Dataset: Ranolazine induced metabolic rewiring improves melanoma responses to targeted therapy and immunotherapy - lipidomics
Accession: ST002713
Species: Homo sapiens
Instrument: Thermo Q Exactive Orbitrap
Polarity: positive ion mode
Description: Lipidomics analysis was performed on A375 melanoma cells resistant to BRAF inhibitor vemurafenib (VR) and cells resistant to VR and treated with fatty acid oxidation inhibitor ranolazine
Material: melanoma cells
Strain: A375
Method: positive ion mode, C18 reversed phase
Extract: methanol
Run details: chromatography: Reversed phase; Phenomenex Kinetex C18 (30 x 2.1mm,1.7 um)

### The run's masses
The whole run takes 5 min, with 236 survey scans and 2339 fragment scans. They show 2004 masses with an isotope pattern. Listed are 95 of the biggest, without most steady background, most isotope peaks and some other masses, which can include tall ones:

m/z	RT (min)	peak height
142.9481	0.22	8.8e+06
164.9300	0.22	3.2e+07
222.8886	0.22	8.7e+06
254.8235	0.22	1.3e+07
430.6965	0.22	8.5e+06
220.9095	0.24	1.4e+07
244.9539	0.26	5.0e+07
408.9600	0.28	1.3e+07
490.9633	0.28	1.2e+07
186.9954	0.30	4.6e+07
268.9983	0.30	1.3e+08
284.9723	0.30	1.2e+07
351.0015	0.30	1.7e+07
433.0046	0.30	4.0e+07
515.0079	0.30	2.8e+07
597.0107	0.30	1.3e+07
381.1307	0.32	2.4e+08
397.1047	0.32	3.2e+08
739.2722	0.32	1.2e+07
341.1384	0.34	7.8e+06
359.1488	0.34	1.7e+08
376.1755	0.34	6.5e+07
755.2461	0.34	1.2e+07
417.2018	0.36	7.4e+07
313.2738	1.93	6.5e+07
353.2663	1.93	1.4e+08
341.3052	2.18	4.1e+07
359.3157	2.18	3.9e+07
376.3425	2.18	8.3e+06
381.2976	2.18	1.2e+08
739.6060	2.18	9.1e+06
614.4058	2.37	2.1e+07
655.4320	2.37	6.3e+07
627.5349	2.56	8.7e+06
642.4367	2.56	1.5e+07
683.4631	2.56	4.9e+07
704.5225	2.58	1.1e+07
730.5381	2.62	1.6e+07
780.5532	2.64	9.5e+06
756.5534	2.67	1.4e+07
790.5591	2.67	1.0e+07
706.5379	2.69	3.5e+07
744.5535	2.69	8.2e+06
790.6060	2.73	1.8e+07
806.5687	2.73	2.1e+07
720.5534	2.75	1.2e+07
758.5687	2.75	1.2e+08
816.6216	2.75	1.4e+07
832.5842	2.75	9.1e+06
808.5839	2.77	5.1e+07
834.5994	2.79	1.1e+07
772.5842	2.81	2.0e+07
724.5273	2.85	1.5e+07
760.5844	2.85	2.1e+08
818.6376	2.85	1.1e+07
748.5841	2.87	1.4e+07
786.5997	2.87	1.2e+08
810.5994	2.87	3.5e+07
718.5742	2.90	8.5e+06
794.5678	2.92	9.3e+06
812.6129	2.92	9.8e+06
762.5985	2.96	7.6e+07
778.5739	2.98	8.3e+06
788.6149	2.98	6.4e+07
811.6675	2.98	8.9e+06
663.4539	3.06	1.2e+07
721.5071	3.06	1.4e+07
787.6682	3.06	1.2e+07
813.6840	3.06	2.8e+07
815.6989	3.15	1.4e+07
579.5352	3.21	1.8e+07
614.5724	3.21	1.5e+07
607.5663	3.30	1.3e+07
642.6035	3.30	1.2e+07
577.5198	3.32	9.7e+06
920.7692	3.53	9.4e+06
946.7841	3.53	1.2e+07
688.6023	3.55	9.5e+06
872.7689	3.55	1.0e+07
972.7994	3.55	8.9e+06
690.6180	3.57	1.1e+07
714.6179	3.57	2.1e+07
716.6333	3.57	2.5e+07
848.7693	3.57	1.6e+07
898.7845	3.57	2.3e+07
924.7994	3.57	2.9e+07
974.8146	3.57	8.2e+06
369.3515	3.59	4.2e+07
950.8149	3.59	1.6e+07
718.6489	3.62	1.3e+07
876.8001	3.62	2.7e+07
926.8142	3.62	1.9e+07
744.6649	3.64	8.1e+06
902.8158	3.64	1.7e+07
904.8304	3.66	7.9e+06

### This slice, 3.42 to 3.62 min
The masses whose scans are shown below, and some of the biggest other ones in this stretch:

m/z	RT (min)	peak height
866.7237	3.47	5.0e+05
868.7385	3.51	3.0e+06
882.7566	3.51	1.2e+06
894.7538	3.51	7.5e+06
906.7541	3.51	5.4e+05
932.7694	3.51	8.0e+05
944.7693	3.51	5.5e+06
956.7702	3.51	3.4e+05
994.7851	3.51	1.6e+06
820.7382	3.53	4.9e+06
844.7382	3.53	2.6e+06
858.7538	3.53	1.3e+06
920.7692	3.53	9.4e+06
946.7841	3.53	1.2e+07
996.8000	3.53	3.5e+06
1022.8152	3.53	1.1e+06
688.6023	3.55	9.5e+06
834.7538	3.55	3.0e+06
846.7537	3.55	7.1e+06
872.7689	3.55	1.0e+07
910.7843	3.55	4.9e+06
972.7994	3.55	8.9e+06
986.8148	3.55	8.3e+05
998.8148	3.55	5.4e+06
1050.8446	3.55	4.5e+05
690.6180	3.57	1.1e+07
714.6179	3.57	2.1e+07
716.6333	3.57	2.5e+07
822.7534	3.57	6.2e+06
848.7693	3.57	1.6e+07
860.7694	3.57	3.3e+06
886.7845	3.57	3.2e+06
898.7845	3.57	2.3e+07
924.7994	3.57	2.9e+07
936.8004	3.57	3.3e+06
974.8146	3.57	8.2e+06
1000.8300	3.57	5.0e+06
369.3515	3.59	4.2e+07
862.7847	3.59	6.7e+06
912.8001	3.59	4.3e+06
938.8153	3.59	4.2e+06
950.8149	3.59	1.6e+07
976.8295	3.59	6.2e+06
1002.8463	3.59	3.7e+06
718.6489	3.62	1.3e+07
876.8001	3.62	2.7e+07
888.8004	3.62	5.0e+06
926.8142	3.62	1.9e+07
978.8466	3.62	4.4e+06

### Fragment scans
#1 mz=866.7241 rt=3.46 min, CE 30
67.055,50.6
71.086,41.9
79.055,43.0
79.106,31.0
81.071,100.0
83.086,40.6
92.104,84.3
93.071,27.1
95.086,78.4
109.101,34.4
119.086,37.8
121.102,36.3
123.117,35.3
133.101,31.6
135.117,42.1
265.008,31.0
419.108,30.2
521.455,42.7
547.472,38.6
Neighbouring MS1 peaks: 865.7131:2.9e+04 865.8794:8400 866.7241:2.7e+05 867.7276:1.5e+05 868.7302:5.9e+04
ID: Best ion formula, uncertain: C53H97NNaO6+. This ion alone may not settle the call. (p = 0.86).
Peak assignments:
  547.472 C33H64NaO4+
  521.455 C31H62NaO4+
  123.117 C9H15+
  121.102 C9H13+
  119.086 C9H11+
  109.101 C8H13+
  95.086 C7H11+
  93.071 C7H9+
  83.086 C6H11+
  81.071 C6H9+
  79.055 C6H7+
  71.086 C5H11+
  67.055 C5H7+

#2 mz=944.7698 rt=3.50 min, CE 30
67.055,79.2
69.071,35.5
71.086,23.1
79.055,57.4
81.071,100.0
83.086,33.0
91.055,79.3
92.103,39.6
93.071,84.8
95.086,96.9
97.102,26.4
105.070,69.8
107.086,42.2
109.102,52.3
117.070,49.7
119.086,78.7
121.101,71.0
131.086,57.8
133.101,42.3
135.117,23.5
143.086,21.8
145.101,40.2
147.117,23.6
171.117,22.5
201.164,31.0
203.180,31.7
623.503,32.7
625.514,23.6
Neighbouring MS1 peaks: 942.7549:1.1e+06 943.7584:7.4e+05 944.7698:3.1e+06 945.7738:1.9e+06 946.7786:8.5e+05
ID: Likely formula C61H98O6 ([M+NH4]+, ion C61H102NO6+). (p = 0.96).
Peak assignments:
  203.180 C15H23+
  201.164 C15H21+
  171.117 C13H15+
  147.117 C11H15+
  145.101 C11H13+
  143.086 C11H11+
  135.117 C10H15+
  133.101 C10H13+
  131.086 C10H11+
  121.101 C9H13+
  119.086 C9H11+
  117.070 C9H9+
  109.102 C8H13+
  107.086 C8H11+
  105.070 C8H9+
  97.102 C7H13+
  95.086 C7H11+
  93.071 C7H9+
  91.055 C7H7+
  83.086 C6H11+
  81.071 C6H9+
  79.055 C6H7+
  71.086 C5H11+
  69.071 C5H9+
  67.055 C5H7+

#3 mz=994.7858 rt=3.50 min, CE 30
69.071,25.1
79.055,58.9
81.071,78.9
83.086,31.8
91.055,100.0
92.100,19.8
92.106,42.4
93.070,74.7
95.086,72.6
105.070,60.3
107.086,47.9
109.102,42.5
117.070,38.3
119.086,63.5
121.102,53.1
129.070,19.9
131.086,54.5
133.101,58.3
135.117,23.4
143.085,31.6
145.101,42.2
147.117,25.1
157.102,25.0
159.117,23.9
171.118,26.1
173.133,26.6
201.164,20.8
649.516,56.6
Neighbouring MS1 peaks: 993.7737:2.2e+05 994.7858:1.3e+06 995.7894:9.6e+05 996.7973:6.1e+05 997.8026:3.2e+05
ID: Best ion formula, uncertain: C65H104NO6+.
Peak assignments:
  201.164 C15H21+
  173.133 C13H17+
  171.118 C13H15+
  159.117 C12H15+
  157.102 C12H13+
  147.117 C11H15+
  145.101 C11H13+
  143.085 C11H11+
  135.117 C10H15+
  133.101 C10H13+
  131.086 C10H11+
  129.070 C10H9+
  121.102 C9H13+
  119.086 C9H11+
  117.070 C9H9+
  109.102 C8H13+
  107.086 C8H11+
  105.070 C8H9+
  95.086 C7H11+
  93.070 C7H9+
  91.055 C7H7+
  83.086 C6H11+
  81.071 C6H9+
  79.055 C6H7+
  69.071 C5H9+

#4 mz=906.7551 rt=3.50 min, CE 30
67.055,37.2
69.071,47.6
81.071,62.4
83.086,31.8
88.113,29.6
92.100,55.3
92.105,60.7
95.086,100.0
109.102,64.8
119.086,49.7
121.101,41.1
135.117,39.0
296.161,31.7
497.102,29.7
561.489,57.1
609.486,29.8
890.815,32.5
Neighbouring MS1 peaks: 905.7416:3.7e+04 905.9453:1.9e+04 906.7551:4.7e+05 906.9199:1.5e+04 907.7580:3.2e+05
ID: Ion formula C58H100NO6+; adduct and structure open. (p = 1.00). Class: Glycerolipids.
Peak assignments:
  561.489 C36H65O4+
  135.117 C10H15+
  121.101 C9H13+
  119.086 C9H11+
  109.102 C8H13+
  95.086 C7H11+
  83.086 C6H11+
  81.071 C6H9+
  69.071 C5H9+
  67.055 C5H7+

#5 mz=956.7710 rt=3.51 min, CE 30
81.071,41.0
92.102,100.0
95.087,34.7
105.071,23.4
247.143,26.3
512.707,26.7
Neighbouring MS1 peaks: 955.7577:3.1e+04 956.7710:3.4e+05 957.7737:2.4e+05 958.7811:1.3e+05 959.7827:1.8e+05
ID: Best ion formula, uncertain: C62H102NO6+. Much of the strong signal is not assigned to this ion.

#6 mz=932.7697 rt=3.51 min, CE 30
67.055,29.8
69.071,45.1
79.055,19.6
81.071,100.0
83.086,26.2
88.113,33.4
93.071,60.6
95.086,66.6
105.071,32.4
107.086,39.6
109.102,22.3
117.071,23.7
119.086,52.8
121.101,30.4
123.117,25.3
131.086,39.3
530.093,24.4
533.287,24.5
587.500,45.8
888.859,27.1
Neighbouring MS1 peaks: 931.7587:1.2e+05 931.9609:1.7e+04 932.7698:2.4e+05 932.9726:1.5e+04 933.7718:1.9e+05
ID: Ion formula C60H102NO6+; adduct and structure open. (p = 0.94). Class: Glycerolipids.
Peak assignments:
  131.086 C10H11+
  123.117 C9H15+
  121.101 C9H13+
  119.086 C9H11+
  117.071 C9H9+
  109.102 C8H13+
  107.086 C8H11+
  105.071 C8H9+
  95.086 C7H11+
  93.071 C7H9+
  83.086 C6H11+
  81.071 C6H9+
  79.055 C6H7+
  69.071 C5H9+
  67.055 C5H7+

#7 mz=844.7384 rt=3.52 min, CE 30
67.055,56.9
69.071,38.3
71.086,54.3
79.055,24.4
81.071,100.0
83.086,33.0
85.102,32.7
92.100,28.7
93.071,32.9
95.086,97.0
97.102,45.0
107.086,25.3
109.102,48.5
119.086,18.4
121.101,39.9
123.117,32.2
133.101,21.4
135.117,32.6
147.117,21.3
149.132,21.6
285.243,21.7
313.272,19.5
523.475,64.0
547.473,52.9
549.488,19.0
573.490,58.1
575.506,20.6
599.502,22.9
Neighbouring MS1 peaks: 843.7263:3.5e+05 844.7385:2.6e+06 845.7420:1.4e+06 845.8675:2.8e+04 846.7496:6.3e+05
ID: Level 3: TG 50:4 | C53H94O6 | [M+NH4]+.
Peak assignments:
  575.506 C37H67O4+
  573.490 C37H65O4+
  549.488 C35H65O4+
  547.473 C35H63O4+
  523.475 C33H63O4+
  285.243 C17H33O3+
  149.132 C11H17+
  147.117 C11H15+
  135.117 C10H15+
  133.101 C10H13+
  123.117 C9H15+
  121.101 C9H13+
  119.086 C9H11+
  109.102 C8H13+
  107.086 C8H11+
  97.102 C7H13+
  95.086 C7H11+
  93.071 C7H9+
  85.102 C6H13+
  83.086 C6H11+
  81.071 C6H9+
  79.055 C6H7+
  71.086 C5H11+
  69.071 C5H9+
  67.055 C5H7+

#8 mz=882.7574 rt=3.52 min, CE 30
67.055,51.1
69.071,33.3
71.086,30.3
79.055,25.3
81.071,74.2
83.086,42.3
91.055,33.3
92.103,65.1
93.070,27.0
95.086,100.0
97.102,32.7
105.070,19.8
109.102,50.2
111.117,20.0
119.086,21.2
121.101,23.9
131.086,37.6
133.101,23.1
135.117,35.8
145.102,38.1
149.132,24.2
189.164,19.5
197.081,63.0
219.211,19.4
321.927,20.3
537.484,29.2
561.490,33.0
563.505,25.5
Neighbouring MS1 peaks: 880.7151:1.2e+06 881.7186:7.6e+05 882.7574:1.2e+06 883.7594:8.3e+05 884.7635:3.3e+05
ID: Likely formula C56H96O6 ([M+NH4]+, ion C56H100NO6+). (p = 0.92). Class: Glycerolipids. This scan alone may not settle the call.
Peak assignments:
  563.505 C36H67O4+
  561.490 C36H65O4+
  219.211 C16H27+
  197.081 C10H13O4+
  189.164 C14H21+
  145.102 C11H13+
  135.117 C10H15+
  133.101 C10H13+
  131.086 C10H11+
  121.101 C9H13+
  119.086 C9H11+
  111.117 C8H15+
  109.102 C8H13+
  105.070 C8H9+
  97.102 C7H13+
  95.086 C7H11+
  93.070 C7H9+
  91.055 C7H7+
  83.086 C6H11+
  81.071 C6H9+
  79.055 C6H7+
  71.086 C5H11+
  69.071 C5H9+
  67.055 C5H7+

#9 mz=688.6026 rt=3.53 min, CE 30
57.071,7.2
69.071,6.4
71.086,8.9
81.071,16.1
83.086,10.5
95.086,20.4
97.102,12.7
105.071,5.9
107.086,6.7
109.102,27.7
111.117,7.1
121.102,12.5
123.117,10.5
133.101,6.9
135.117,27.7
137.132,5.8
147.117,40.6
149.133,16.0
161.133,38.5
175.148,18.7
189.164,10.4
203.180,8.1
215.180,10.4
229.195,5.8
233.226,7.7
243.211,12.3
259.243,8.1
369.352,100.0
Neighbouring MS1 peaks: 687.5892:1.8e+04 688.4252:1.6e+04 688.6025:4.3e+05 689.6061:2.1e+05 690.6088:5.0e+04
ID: Ion formula C45H79NNaO2+; adduct and structure open. This ion alone may not settle the call. (p = 0.96).
Peak assignments:
  259.243 C19H31+
  215.180 C16H23+
  203.180 C15H23+
  189.164 C14H21+
  175.148 C13H19+
  161.133 C12H17+
  149.133 C11H17+
  147.117 C11H15+
  137.132 C10H17+
  135.117 C10H15+
  133.101 C10H13+
  123.117 C9H15+
  121.102 C9H13+
  111.117 C8H15+
  109.102 C8H13+
  107.086 C8H11+
  105.071 C8H9+
  97.102 C7H13+
  95.086 C7H11+
  83.086 C6H11+
  81.071 C6H9+
  71.086 C5H11+
  69.071 C5H9+
  57.071 C4H9+

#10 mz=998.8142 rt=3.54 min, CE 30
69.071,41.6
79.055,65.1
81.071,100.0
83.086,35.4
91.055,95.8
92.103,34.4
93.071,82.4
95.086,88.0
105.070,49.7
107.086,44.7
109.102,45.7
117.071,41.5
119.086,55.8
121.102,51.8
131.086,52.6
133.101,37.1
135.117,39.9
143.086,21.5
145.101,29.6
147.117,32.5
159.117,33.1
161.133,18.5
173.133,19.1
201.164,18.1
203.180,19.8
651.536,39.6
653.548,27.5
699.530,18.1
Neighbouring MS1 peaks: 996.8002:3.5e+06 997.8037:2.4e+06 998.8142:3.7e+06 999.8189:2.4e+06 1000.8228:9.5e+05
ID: Best ion formula, uncertain: C65H108NO6+.
Peak assignments:
  699.530 C46H69NO4+•
  651.536 C43H71O4+
  203.180 C15H23+
  201.164 C15H21+
  173.133 C13H17+
  161.133 C12H17+
  159.117 C12H15+
  147.117 C11H15+
  145.101 C11H13+
  143.086 C11H11+
  135.117 C10H15+
  133.101 C10H13+
  131.086 C10H11+
  121.102 C9H13+
  119.086 C9H11+
  117.071 C9H9+
  109.102 C8H13+
  107.086 C8H11+
  105.070 C8H9+
  95.086 C7H11+
  93.071 C7H9+
  91.055 C7H7+
  83.086 C6H11+
  81.071 C6H9+
  79.055 C6H7+
  69.071 C5H9+

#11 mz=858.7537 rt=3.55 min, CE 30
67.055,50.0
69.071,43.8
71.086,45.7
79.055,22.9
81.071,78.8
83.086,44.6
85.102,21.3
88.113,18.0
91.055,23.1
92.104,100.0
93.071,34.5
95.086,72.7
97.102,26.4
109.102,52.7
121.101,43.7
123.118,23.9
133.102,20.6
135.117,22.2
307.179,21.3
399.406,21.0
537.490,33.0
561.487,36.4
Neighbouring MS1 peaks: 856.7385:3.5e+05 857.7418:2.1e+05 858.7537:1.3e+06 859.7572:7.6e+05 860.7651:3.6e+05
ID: Ion formula C52H101NNaO6+; adduct and structure open. This ion alone may not settle the call. (p = 0.98).
Peak assignments:
  561.487 C34H66NaO4+
  135.117 C10H15+
  133.102 C10H13+
  123.118 C9H15+
  121.101 C9H13+
  109.102 C8H13+
  97.102 C7H13+
  95.086 C7H11+
  93.071 C7H9+
  91.055 C7H7+
  88.113 C5H14N+
  85.102 C6H13+
  83.086 C6H11+
  81.071 C6H9+
  79.055 C6H7+
  71.086 C5H11+
  69.071 C5H9+
  67.055 C5H7+

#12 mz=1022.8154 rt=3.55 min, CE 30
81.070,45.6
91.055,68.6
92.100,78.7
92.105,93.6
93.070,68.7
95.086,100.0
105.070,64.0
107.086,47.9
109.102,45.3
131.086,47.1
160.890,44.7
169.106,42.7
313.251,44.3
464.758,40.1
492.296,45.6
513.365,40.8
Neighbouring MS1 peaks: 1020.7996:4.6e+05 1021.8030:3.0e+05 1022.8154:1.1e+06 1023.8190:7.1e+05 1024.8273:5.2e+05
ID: Ion formula C65H109NNaO6+; adduct and structure open. This ion alone may not settle the call. (p = 0.93).
Peak assignments:
  513.365 C35H47NO2+•
  313.251 C20H34NaO+
  131.086 C10H11+
  109.102 C8H13+
  107.086 C8H11+
  105.070 C8H9+
  95.086 C7H11+
  93.070 C7H9+
  91.055 C7H7+
  81.070 C6H9+

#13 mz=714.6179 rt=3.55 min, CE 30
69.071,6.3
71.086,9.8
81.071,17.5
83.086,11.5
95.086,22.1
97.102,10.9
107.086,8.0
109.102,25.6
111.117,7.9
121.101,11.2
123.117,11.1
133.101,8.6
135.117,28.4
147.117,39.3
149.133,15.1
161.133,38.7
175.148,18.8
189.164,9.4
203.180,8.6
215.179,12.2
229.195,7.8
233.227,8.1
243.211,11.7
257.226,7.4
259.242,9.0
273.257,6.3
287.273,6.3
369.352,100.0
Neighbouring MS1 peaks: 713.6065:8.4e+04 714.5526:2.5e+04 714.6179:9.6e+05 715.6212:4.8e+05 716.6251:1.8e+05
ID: Lipid: CE 22:6 (C49H76O2, [M+NH4]+).
Peak assignments:
  369.352 C27H45+
  233.227 C17H29+
  229.195 C17H25+
  203.180 C15H23+
  189.164 C14H21+
  161.133 C12H17+
  149.133 C11H17+
  147.117 C11H15+
  135.117 C10H15+
  133.101 C10H13+
  123.117 C9H15+
  121.101 C9H13+
  111.117 C8H15+
  109.102 C8H13+
  107.086 C8H11+
  97.102 C7H13+
  95.086 C7H11+
  83.086 C6H11+
  81.071 C6H9+
  71.086 C5H11+
  69.071 C5H9+

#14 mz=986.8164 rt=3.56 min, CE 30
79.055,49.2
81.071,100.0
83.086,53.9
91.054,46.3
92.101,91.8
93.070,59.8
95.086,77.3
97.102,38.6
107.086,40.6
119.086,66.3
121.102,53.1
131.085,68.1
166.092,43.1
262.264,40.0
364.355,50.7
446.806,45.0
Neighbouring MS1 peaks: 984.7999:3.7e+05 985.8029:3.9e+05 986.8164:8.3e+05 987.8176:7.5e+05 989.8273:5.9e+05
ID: Best ion formula, uncertain: C64H108NO6+.
Peak assignments:
  131.085 C10H11+
  121.102 C9H13+
  119.086 C9H11+
  107.086 C8H11+
  97.102 C7H13+
  95.086 C7H11+
  93.070 C7H9+
  91.054 C7H7+
  83.086 C6H11+
  81.071 C6H9+
  79.055 C6H7+

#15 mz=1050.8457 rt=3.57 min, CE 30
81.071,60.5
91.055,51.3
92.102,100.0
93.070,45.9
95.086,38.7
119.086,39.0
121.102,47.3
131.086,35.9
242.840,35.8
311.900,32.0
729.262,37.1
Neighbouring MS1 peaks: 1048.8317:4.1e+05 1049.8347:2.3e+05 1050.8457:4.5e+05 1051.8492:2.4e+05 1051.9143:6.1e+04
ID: Best ion formula, uncertain: C67H113NNaO6+. This ion alone may not settle the call. (p = 0.71).
Peak assignments:
  131.086 C10H11+
  121.102 C9H13+
  119.086 C9H11+
  95.086 C7H11+
  93.070 C7H9+
  91.055 C7H7+
  81.071 C6H9+

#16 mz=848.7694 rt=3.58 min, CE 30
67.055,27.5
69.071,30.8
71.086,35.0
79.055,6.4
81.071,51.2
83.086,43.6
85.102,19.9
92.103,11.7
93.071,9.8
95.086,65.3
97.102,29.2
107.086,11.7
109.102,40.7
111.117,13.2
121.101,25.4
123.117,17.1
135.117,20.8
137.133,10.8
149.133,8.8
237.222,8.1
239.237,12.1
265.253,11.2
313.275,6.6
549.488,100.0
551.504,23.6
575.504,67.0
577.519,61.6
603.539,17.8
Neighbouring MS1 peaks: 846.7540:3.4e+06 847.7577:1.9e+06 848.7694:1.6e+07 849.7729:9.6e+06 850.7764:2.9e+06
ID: Level 3: TG 50:2 | C53H98O6 | [M+NH4]+.
Peak assignments:
  603.539 C39H71O4+
  575.504 C37H67O4+
  549.488 C35H65O4+
  313.275 C19H37O3+
  265.253 C18H33O+
  239.237 C16H31O+
  237.222 C16H29O+
  149.133 C11H17+
  137.133 C10H17+
  135.117 C10H15+
  123.117 C9H15+
  121.101 C9H13+
  111.117 C8H15+
  109.102 C8H13+
  107.086 C8H11+
  97.102 C7H13+
  95.086 C7H11+
  93.071 C7H9+
  85.102 C6H13+
  83.086 C6H11+
  81.071 C6H9+
  79.055 C6H7+
  71.086 C5H11+
  69.071 C5H9+
  67.055 C5H7+

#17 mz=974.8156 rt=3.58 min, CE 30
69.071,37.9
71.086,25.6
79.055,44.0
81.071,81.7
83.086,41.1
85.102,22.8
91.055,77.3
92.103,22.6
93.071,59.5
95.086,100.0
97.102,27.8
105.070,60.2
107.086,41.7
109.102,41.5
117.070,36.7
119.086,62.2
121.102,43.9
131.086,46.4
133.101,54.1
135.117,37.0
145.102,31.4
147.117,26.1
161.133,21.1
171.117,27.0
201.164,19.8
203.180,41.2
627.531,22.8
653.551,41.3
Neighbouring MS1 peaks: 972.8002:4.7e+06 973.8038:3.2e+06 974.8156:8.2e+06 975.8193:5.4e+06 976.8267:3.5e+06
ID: Ion formula C61H109NNaO6+; adduct and structure open. This ion alone may not settle the call. (p = 0.95).
Peak assignments:
  203.180 C15H23+
  201.164 C15H21+
  161.133 C12H17+
  147.117 C11H15+
  145.102 C11H13+
  135.117 C10H15+
  133.101 C10H13+
  131.086 C10H11+
  121.102 C9H13+
  119.086 C9H11+
  117.070 C9H9+
  109.102 C8H13+
  107.086 C8H11+
  105.070 C8H9+
  97.102 C7H13+
  95.086 C7H11+
  93.071 C7H9+
  91.055 C7H7+
  85.102 C6H13+
  83.086 C6H11+
  81.071 C6H9+
  79.055 C6H7+
  71.086 C5H11+
  69.071 C5H9+

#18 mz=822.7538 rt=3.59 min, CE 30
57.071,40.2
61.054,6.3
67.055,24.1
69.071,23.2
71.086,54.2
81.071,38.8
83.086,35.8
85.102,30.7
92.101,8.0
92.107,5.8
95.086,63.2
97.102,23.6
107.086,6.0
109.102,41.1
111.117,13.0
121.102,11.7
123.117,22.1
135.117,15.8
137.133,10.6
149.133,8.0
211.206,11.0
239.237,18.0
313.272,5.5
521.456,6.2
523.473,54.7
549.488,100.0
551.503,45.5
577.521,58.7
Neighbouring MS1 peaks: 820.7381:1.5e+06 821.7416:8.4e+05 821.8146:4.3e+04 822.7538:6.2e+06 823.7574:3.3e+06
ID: [M+NH4]+ of TG 48:1, C51H96O6 (rule-based lipid annotation). Sum composition; the individual chains are not resolved.
Peak assignments:
  577.521 C37H69O4+
  549.488 C35H65O4+
  523.473 C33H63O4+
  149.133 C11H17+
  137.133 C10H17+
  135.117 C10H15+
  123.117 C9H15+
  121.102 C9H13+
  111.117 C8H15+
  109.102 C8H13+
  107.086 C8H11+
  97.102 C7H13+
  95.086 C7H11+
  85.102 C6H13+
  83.086 C6H11+
  81.071 C6H9+
  71.086 C5H11+
  69.071 C5H9+
  67.055 C5H7+
  57.071 C4H9+

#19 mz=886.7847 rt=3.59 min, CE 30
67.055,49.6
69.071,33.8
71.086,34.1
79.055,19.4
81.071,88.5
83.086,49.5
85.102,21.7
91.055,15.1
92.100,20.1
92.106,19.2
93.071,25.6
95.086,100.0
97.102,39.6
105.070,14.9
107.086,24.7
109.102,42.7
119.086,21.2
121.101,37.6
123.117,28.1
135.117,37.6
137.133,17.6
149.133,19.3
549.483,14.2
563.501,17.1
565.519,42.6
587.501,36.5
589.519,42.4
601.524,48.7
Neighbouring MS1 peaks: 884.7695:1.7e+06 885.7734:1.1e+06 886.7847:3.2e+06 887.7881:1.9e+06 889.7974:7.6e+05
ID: Ion formula C54H105NNaO6+; adduct and structure open. This ion alone may not settle the call. (p = 0.94).
Peak assignments:
  589.519 C36H70NaO4+
  587.501 C36H68NaO4+
  565.519 C34H70NaO4+
  149.133 C11H17+
  137.133 C10H17+
  135.117 C10H15+
  123.117 C9H15+
  121.101 C9H13+
  119.086 C9H11+
  109.102 C8H13+
  107.086 C8H11+
  105.070 C8H9+
  97.102 C7H13+
  95.086 C7H11+
  93.071 C7H9+
  91.055 C7H7+
  85.102 C6H13+
  83.086 C6H11+
  81.071 C6H9+
  79.055 C6H7+
  71.086 C5H11+
  69.071 C5H9+
  67.055 C5H7+

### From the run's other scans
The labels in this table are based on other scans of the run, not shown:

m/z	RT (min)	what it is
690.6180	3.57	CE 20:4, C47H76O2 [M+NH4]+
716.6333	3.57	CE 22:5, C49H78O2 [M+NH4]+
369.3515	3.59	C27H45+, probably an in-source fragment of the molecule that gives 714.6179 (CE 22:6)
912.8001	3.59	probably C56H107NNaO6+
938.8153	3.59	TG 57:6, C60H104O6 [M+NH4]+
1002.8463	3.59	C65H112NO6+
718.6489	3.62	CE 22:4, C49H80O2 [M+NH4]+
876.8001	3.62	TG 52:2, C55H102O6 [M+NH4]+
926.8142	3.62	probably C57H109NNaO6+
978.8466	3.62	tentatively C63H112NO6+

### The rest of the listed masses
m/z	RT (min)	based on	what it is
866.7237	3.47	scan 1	tentatively C53H97NNaO6+
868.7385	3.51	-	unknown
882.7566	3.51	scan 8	probably C56H96O6 [M+NH4]+
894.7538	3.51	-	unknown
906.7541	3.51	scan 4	C58H100NO6+
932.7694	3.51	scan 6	C60H102NO6+
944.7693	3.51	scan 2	probably C61H98O6 [M+NH4]+
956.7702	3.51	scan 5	tentatively C62H102NO6+ (the spectrum may be mixed)
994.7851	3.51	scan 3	tentatively C65H104NO6+
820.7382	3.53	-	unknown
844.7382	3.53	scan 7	TG 50:4, C53H94O6 [M+NH4]+
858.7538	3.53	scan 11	probably C52H101NNaO6+
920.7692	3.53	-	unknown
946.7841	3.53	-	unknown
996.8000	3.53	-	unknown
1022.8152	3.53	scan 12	probably C65H109NNaO6+
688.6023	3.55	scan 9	probably C45H79NNaO2+
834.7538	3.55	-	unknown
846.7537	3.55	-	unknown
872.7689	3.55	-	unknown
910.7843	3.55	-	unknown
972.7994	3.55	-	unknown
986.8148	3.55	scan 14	tentatively C64H108NO6+
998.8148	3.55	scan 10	tentatively C65H108NO6+
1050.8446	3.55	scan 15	tentatively C67H113NNaO6+
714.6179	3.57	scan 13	CE 22:6, C49H76O2 [M+NH4]+
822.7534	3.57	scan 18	TG 48:1, C51H96O6 [M+NH4]+
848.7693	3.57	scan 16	TG 50:2, C53H98O6 [M+NH4]+
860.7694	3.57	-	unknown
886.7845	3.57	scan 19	probably C54H105NNaO6+
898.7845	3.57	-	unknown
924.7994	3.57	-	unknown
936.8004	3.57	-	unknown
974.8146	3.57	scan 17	probably C61H109NNaO6+
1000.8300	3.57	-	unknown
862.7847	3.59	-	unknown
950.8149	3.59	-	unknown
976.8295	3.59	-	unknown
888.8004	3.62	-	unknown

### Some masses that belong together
- At 3.57 min, 2 masses probably come from one molecule, CE 22:6 (C49H76O2): 714.6179 [M+NH4]+ and 369.3515 fragment.